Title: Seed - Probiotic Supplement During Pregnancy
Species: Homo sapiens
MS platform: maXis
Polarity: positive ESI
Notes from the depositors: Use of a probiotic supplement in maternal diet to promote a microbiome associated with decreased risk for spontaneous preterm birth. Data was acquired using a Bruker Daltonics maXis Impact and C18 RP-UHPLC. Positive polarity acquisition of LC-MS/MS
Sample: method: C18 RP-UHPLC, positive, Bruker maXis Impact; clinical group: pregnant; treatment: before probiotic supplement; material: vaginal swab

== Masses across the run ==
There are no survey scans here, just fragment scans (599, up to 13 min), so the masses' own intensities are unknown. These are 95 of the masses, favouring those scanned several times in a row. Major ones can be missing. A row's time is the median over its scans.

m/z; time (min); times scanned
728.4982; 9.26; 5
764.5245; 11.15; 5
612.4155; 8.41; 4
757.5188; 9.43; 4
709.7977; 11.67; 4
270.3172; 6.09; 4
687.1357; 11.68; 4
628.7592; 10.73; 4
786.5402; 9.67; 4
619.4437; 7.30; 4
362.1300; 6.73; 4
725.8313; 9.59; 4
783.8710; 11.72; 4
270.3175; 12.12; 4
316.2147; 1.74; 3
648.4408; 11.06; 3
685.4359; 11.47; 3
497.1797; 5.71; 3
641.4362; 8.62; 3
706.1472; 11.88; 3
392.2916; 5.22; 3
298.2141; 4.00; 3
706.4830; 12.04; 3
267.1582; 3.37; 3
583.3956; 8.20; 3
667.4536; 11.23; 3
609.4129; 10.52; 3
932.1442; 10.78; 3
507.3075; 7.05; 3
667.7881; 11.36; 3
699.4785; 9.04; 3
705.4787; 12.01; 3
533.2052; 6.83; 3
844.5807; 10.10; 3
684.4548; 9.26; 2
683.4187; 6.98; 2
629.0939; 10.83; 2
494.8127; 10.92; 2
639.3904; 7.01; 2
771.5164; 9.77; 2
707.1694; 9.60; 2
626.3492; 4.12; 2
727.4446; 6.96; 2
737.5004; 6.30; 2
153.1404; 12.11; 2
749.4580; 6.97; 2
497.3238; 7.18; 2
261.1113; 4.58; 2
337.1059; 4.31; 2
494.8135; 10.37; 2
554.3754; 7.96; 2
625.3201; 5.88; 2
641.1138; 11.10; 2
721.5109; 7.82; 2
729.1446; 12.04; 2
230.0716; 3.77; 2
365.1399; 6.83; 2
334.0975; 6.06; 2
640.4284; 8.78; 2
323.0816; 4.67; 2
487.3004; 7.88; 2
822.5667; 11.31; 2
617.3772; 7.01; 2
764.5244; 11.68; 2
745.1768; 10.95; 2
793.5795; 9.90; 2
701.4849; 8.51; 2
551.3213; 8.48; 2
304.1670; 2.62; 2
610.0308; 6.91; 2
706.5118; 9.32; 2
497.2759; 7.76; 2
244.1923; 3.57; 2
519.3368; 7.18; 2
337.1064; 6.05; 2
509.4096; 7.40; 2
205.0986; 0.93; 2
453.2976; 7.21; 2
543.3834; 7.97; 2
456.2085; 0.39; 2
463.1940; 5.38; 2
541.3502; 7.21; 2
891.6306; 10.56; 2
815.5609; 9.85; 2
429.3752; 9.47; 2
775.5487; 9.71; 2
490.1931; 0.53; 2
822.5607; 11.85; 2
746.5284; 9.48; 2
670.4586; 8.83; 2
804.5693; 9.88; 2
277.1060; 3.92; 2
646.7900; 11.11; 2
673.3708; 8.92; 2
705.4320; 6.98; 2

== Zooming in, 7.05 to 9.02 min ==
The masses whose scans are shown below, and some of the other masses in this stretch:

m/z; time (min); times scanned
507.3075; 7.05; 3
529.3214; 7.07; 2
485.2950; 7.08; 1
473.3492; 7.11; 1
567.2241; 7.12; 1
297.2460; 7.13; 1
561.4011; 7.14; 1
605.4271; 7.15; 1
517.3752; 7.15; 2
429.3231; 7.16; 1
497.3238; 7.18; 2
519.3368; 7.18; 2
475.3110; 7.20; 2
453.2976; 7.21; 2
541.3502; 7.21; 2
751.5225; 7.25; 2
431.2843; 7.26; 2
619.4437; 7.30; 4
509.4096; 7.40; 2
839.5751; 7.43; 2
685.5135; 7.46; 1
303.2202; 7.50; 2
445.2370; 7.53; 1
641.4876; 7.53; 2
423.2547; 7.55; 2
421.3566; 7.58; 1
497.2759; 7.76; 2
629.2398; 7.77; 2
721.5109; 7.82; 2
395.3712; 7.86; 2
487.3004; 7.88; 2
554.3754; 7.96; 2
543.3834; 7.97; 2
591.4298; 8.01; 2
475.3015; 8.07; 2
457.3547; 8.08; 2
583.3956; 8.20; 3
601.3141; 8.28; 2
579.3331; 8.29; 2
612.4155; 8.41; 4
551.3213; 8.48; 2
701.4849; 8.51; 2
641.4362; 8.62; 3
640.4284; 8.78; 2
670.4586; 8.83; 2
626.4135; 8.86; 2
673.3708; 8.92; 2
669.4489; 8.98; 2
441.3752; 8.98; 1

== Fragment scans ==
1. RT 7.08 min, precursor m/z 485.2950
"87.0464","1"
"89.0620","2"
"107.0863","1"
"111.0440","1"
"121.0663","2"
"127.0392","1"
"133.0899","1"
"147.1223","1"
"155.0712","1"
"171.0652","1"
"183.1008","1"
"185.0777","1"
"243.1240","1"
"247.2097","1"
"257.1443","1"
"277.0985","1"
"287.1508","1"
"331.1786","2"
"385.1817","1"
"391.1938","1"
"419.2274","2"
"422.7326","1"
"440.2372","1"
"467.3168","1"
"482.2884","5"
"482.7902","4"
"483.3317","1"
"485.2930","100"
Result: Mass differences fit C2H7N to 440.2372. By mass alone: 89.0620 C4H9O2+, 87.0464 C4H7O2+.

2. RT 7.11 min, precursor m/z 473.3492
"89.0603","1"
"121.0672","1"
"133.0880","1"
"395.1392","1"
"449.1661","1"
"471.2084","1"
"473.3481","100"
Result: Best ion formula, uncertain: C24H50NaO7+. This scan alone may not settle the call.
Annotated peaks:
- 121.0672 C8H9O+
- 473.3481 C24H50NaO7+ (precursor)
Ranked candidates for C24H50O7 [M+Na]+:
- 0.29 Hexaethylene glycol monododecyl ether, CCCCCCCCCCCCOCCOCCOCCOCCOCCOCCO
- 0.71 other

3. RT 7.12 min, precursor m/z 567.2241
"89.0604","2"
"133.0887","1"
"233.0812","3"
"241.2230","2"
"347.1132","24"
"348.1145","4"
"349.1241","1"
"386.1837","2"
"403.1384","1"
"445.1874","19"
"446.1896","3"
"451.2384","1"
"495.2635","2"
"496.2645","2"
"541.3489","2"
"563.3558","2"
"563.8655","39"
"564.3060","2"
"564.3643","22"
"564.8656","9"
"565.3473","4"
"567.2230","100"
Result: Best ion formula, uncertain: C29H36NaO10+. This scan alone may not settle the call.

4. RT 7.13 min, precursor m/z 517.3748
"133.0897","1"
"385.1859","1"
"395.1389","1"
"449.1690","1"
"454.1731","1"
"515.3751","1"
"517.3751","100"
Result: Best ion formula, uncertain: C26H54NaO8+. This scan alone may not settle the call.

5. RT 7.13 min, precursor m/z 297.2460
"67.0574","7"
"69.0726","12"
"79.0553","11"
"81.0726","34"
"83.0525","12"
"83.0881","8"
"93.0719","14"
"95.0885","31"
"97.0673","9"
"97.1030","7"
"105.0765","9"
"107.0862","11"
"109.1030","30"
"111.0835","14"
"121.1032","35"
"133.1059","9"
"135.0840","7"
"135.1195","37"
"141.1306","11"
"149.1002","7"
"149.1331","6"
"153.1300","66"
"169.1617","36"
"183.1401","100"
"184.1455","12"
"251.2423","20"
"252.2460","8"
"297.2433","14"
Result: Best ion formula, uncertain: C18H33O3+. This scan alone may not settle the call.
Annotated peaks:
- 79.0553 C6H7+
- 81.0726 C6H9+
- 83.0881 C6H11+
- 93.0719 C7H9+
- 97.0673 C6H9O+
- 97.1030 C7H13+
- 107.0862 C8H11+
- 109.1030 C8H13+
- 121.1032 C9H13+
- 135.1195 C10H15+
- 141.1306 C9H17O+
- 149.1331 C11H17+
- 153.1300 C10H17O+
- 169.1617 C11H21O+
- 183.1401 C11H19O2+
- 251.2423 C17H31O+ (CH2O2 lost)
- 297.2433 C18H33O3+ (precursor)

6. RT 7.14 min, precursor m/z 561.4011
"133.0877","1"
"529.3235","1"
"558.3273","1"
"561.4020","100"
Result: Best ion formula, uncertain: C28H58NaO9+. This scan alone may not settle the call.

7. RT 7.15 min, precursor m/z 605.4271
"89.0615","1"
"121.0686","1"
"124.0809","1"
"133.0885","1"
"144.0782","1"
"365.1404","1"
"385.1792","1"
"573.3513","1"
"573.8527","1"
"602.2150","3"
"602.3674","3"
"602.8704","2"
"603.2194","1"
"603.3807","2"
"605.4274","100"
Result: Best ion formula, uncertain: C32H61O10+. Another ion of the same compound would help confirm this.

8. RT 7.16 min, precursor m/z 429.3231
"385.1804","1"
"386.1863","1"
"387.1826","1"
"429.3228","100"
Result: Best ion formula, uncertain: C22H46NaO6+. This scan alone may not settle the call.

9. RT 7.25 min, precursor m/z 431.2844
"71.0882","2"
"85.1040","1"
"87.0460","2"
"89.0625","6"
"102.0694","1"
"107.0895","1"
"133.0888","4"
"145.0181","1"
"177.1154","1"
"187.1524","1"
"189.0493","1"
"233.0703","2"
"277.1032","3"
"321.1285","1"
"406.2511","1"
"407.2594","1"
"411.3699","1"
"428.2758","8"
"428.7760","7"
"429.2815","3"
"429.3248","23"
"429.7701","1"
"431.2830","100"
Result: By mass alone: 89.0625 C4H9O2+, 87.0460 C4H7O2+.

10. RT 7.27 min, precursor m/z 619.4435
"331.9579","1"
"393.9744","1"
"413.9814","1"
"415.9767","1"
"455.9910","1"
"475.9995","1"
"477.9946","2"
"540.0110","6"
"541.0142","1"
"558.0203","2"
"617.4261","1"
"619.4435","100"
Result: Ion formula C31H64NaO10+; adduct and structure open. Another ion of the same compound would help confirm this.

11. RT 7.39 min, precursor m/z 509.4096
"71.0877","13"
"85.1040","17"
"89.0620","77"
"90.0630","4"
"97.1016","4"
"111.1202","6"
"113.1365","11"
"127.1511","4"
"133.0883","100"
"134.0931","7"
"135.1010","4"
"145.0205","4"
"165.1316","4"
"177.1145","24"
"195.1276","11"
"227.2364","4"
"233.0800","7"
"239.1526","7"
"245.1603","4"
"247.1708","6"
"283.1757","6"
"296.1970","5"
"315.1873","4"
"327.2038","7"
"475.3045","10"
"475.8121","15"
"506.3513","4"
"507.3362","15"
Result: Best ion formula, uncertain: C27H57O8+.
Annotated peaks:
- 71.0877 C5H11+
- 239.1526 C10H23O6+
- 247.1708 C16H23O2+
- 283.1757 C12H27O7+
- 327.2038 C14H31O8+
Ranked candidates for C27H56O8 [M+H]+:
- 0.18 CCCCCCCCCCCCCOCCOCCOCCOCCOCCOCCOCCO
- 0.09 CC(C)CCCCCCCCCCOCCOCCOCCOCCOCCOCCOCCO
- 0.73 other

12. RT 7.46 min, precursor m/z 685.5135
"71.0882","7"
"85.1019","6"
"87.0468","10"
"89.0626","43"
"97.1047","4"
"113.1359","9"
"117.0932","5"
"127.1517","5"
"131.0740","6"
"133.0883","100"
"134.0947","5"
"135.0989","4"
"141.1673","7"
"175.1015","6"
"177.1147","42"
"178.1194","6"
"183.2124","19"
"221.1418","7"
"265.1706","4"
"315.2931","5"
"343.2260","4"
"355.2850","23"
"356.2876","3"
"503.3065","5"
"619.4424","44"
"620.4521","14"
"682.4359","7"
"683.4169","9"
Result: Best ion formula, uncertain: C35H73O12+.
Annotated peaks:
- 85.1019 C6H13+
- 87.0468 C4H7O2+
- 117.0932 C6H13O2+
- 133.0883 C6H13O3+
- 177.1147 C8H17O4+
- 183.2124 C13H27+
- 221.1418 C10H21O5+
- 315.2931 C19H39O3+
- 355.2850 C21H39O4+
- 503.3065 C22H47O12+
- 619.4424 C33H63O10+
Ranked candidates for C35H72O12 [M+H]+:
- 0.38 CCCCCCCCCCCCCOCCOCCOCCOCCOCCOCCOCCOCCOCCOCCOCCO
- 0.03 CC(C)CCCCCCCCCCOCCOCCOCCOCCOCCOCCOCCOCCOCCOCCOCCO
- 0.59 other

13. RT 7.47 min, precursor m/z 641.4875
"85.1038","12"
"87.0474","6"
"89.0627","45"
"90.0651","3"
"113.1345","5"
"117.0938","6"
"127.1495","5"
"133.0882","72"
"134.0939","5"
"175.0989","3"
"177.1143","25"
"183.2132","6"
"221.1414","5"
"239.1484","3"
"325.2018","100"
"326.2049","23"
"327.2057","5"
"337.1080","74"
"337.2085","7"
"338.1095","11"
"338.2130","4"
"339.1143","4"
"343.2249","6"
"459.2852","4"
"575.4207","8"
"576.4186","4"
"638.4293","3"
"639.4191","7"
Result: C33H69O11+; most likely C33H68O11 as [M+H]+. No structure assigned. Class: Organooxygen compounds. This scan alone may not settle the call.
Annotated peaks:
- 85.1038 C6H13+
- 113.1345 C8H17+
- 117.0938 C6H13O2+
- 127.1495 C9H19+
- 133.0882 C6H13O3+
- 177.1143 C8H17O4+
- 183.2132 C13H27+
- 221.1414 C10H21O5+
- 575.4207 C31H59O9+
Ranked candidates for C33H68O11 [M+H]+:
- 0.27 C13-Alcohol-10-ethoxylate, CCCCCCCCCCCCCOCCOCCOCCOCCOCCOCCOCCOCCOCCOCCO
- 0.73 other

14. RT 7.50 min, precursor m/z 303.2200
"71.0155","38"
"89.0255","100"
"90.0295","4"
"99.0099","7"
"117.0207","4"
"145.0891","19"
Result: C16H31O5+; most likely C16H30O5 as [M+H]+. No structure assigned. This scan alone may not settle the call.
Annotated peaks:
- 89.0255 C3H5O3+
- 99.0099 C4H3O3+
- 117.0207 C4H5O4+
- 145.0891 C7H13O3+
Ranked candidates for C16H30O5 [M+H]+:
- 0.47 dibutyl 2-butoxybutanedioate, CCCCOC(=O)CC(OCCCC)C(=O)OCCCC
- 0.08 bis(2-methylpropyl) 2-(2-methylpropoxy)butanedioate, CC(C)COC(=O)CC(OCC(C)C)C(=O)OCC(C)C
- 0.45 other

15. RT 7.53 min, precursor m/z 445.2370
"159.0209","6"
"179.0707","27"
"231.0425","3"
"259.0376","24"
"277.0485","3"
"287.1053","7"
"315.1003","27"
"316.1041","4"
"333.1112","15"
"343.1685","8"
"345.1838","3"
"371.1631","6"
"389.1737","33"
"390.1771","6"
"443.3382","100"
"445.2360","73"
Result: Best ion formula, uncertain: C20H39NaO7P+. Class: Organic phosphonic acids and derivatives.
Annotated peaks:
- 259.0376 C8H13NaO6P+
- 287.1053 C11H21NaO5P+
- 315.1003 C12H21NaO6P+
- 333.1112 C12H23NaO7P+
- 371.1631 C16H29NaO6P+ (C4H10O lost)
- 389.1737 C16H31NaO7P+ (C4H8 lost)
- 445.2360 C20H39NaO7P+ (precursor)

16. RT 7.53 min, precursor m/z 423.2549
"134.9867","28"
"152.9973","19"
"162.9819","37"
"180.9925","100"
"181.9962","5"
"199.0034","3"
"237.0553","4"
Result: [M+H]+ of C20H39O7P; best candidate, uncertain: dibutyl 2-dibutoxyphosphorylbutanedioate, CCCCOC(=O)CC(C(=O)OCCCC)P(=O)(OCCCC)OCCCC. Class: Organic phosphonic acids and derivatives.
Annotated peaks:
- 134.9867 C3H4O4P+
- 152.9973 C3H6O5P+
- 162.9819 C4H4O5P+
- 180.9925 C4H6O6P+
- 237.0553 C8H14O6P+
Ranked candidates for C20H39O7P [M+H]+:
- 0.64 dibutyl 2-dibutoxyphosphorylbutanedioate, CCCCOC(=O)CC(C(=O)OCCCC)P(=O)(OCCCC)OCCCC
- 0.36 other

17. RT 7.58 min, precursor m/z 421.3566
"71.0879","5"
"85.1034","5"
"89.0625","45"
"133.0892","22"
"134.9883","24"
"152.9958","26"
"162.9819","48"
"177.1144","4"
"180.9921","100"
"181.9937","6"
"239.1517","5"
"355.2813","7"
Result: Best ion formula, uncertain: C23H49O6+. Much of the strong signal is not assigned to this ion.

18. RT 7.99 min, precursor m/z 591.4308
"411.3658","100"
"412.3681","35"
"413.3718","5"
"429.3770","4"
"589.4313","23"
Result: C35H59O7+; most likely C35H58O7 as [M+H]+. No structure assigned.
Annotated peaks:
- 411.3658 C29H47O+
- 429.3770 C29H49O2+
Ranked candidates for C35H58O7 [M+H]+:
- 0.47 CCC(CCC(C)C1CCC2C3C(=O)C=C4CC(OC5OC(CO)C(O)C(O)C5O)CCC4(C)C3CCC12C)C(C)C
- 0.53 other

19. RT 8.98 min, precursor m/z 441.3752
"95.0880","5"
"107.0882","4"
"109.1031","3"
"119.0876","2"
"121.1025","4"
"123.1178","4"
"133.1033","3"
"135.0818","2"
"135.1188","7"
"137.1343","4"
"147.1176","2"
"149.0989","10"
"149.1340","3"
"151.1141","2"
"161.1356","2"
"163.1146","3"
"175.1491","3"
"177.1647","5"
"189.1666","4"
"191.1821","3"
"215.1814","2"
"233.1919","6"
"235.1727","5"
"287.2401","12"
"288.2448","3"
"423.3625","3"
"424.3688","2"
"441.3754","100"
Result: Level 3: C30H48O2 | [M+H]+ | 11-oxo-alpha-amyrin or isomer | CC1CCC2(C)CCC3(C)C(=CC(=O)C4C5(C)CCC(O)C(C)(C)C5CCC43C)C2C1C. Belongs to Lipids and lipid-like molecules / Prenol lipids.
Annotated peaks:
- 95.0880 C7H11+
- 107.0882 C8H11+
- 109.1031 C8H13+
- 119.0876 C9H11+
- 121.1025 C9H13+
- 123.1178 C9H15+
- 133.1033 C10H13+
- 135.0818 C9H11O+
- 135.1188 C10H15+
- 137.1343 C10H17+
- 147.1176 C11H15+
- 149.0989 C10H13O+
- 149.1340 C11H17+
- 161.1356 C12H17+
- 163.1146 C11H15O+
- 175.1491 C13H19+
- 177.1647 C13H21+
- 189.1666 C14H21+
- 191.1821 C14H23+
- 215.1814 C16H23+
- 233.1919 C16H25O+
- 235.1727 C15H23O2+
- 287.2401 C20H31O+
- 423.3625 C30H47O+ (H2O lost)
- 441.3754 C30H49O2+ (precursor)

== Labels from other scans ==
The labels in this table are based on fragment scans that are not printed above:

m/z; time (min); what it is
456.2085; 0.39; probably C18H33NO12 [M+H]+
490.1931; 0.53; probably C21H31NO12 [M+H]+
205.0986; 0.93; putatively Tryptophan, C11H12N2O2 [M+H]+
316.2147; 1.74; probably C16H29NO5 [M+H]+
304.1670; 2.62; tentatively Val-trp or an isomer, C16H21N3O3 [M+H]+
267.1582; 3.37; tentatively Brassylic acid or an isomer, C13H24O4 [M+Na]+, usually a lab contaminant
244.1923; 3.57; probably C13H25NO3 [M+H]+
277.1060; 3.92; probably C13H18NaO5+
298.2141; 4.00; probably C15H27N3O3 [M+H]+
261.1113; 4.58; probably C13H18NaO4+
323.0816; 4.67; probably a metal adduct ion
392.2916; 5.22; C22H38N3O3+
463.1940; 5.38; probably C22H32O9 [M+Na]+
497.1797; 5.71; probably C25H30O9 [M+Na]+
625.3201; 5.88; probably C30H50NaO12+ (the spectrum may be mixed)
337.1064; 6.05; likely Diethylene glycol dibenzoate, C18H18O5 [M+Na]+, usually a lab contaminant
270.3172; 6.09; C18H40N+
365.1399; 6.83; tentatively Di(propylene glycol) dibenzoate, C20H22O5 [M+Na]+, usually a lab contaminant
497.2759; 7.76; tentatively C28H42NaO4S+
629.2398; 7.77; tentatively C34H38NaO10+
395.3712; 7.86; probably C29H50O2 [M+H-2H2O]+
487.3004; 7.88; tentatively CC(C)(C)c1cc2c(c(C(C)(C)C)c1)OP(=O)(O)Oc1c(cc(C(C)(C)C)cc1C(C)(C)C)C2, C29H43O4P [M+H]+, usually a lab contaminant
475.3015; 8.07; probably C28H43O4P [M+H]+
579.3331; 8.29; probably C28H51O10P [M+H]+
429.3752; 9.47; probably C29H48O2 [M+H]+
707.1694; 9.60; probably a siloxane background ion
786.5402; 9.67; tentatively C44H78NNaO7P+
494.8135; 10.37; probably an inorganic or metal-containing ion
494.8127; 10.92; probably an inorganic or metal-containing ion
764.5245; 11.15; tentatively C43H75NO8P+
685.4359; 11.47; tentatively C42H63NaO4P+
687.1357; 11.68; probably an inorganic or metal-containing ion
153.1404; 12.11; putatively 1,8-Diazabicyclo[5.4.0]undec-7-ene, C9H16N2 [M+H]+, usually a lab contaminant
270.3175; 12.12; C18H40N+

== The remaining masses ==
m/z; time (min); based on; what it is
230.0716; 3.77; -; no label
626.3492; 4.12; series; probably an ethoxylated polymer, in a series with steps of C2H4O
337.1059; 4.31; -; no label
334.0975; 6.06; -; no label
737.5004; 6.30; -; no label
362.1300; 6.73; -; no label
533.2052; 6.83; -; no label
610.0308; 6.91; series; probably an ethoxylated polymer, in a series with steps of C2H4O
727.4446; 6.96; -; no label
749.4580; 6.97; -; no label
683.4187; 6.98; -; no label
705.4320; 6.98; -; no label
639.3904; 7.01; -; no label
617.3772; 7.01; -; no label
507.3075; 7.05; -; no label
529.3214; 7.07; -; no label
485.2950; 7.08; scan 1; no label
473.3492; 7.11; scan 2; tentatively C24H50NaO7+, in a PEG-type series, so probably a contaminant
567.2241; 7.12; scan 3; tentatively C29H36NaO10+
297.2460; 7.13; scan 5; tentatively C18H33O3+
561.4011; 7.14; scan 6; tentatively C28H58NaO9+, in a PEG-type series, so probably a contaminant
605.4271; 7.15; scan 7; tentatively C32H61O10+, in a PEG-type series, so probably a contaminant
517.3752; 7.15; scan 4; tentatively C26H54NaO8+, in a PEG-type series, so probably a contaminant
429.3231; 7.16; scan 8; tentatively C22H46NaO6+, in a PEG-type series, so probably a contaminant
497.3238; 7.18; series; probably an ethoxylated polymer, in a series with steps of C2H4O
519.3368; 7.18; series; probably an ethoxylated polymer, in a series with steps of C2H4O
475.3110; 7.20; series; probably an ethoxylated polymer, in a series with steps of C2H4O
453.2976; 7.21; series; probably an ethoxylated polymer, in a series with steps of C2H4O
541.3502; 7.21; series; probably an ethoxylated polymer, in a series with steps of C2H4O
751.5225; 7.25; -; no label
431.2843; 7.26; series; probably an ethoxylated polymer, in a series with steps of C2H4O
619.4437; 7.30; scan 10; probably C31H64NaO10+
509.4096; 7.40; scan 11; tentatively C27H57O8+, in a PEG-type series, so probably a contaminant
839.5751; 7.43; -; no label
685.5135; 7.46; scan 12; tentatively C35H73O12+, in a PEG-type series, so probably a contaminant
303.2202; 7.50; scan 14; probably C16H30O5 [M+H]+
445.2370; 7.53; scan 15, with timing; probably [M+Na]+ of the molecule that gives 423.2547 (tentatively dibutyl 2-dibutoxyphosphorylbutanedioate), usually a lab contaminant
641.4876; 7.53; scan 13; probably C33H68O11 [M+H]+, in a PEG-type series, so probably a contaminant
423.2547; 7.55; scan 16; tentatively dibutyl 2-dibutoxyphosphorylbutanedioate, C20H39O7P [M+H]+, usually a lab contaminant
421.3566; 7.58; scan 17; tentatively C23H49O6+ (the spectrum may be mixed)
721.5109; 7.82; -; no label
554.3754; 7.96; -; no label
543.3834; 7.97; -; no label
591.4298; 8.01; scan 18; probably C35H58O7 [M+H]+
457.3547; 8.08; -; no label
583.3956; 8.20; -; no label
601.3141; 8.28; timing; probably [M+Na]+ of the molecule that gives 579.3331 (C28H51O10P)
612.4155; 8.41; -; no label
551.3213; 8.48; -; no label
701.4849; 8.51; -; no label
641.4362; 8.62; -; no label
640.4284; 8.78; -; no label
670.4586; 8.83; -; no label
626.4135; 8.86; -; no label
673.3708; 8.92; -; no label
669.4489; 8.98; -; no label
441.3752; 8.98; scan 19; tentatively 11-oxo-alpha-amyrin or an isomer, C30H48O2 [M+H]+
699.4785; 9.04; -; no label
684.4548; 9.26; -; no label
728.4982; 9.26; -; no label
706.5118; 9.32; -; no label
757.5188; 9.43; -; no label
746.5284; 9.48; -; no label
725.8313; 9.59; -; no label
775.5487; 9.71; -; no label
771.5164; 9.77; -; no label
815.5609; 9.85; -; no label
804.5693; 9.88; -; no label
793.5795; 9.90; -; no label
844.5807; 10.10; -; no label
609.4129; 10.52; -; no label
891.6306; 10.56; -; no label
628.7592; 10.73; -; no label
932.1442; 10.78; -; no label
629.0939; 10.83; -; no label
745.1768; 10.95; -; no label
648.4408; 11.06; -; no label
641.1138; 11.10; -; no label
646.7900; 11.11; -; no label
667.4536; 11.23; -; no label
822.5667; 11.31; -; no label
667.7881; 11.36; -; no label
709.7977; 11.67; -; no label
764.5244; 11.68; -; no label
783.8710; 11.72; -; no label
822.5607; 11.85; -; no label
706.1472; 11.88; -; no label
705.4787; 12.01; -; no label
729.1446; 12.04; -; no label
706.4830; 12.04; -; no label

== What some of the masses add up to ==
- At 7.55 min, 2 masses probably come from one molecule, tentatively dibutyl 2-dibutoxyphosphorylbutanedioate (C20H39O7P), usually a lab contaminant: 423.2547 [M+H]+ and 445.2370 [M+Na]+.
- At 8.29 min, 2 masses probably come from one molecule, C28H51O10P: 579.3331 [M+H]+ and 601.3141 [M+Na]+.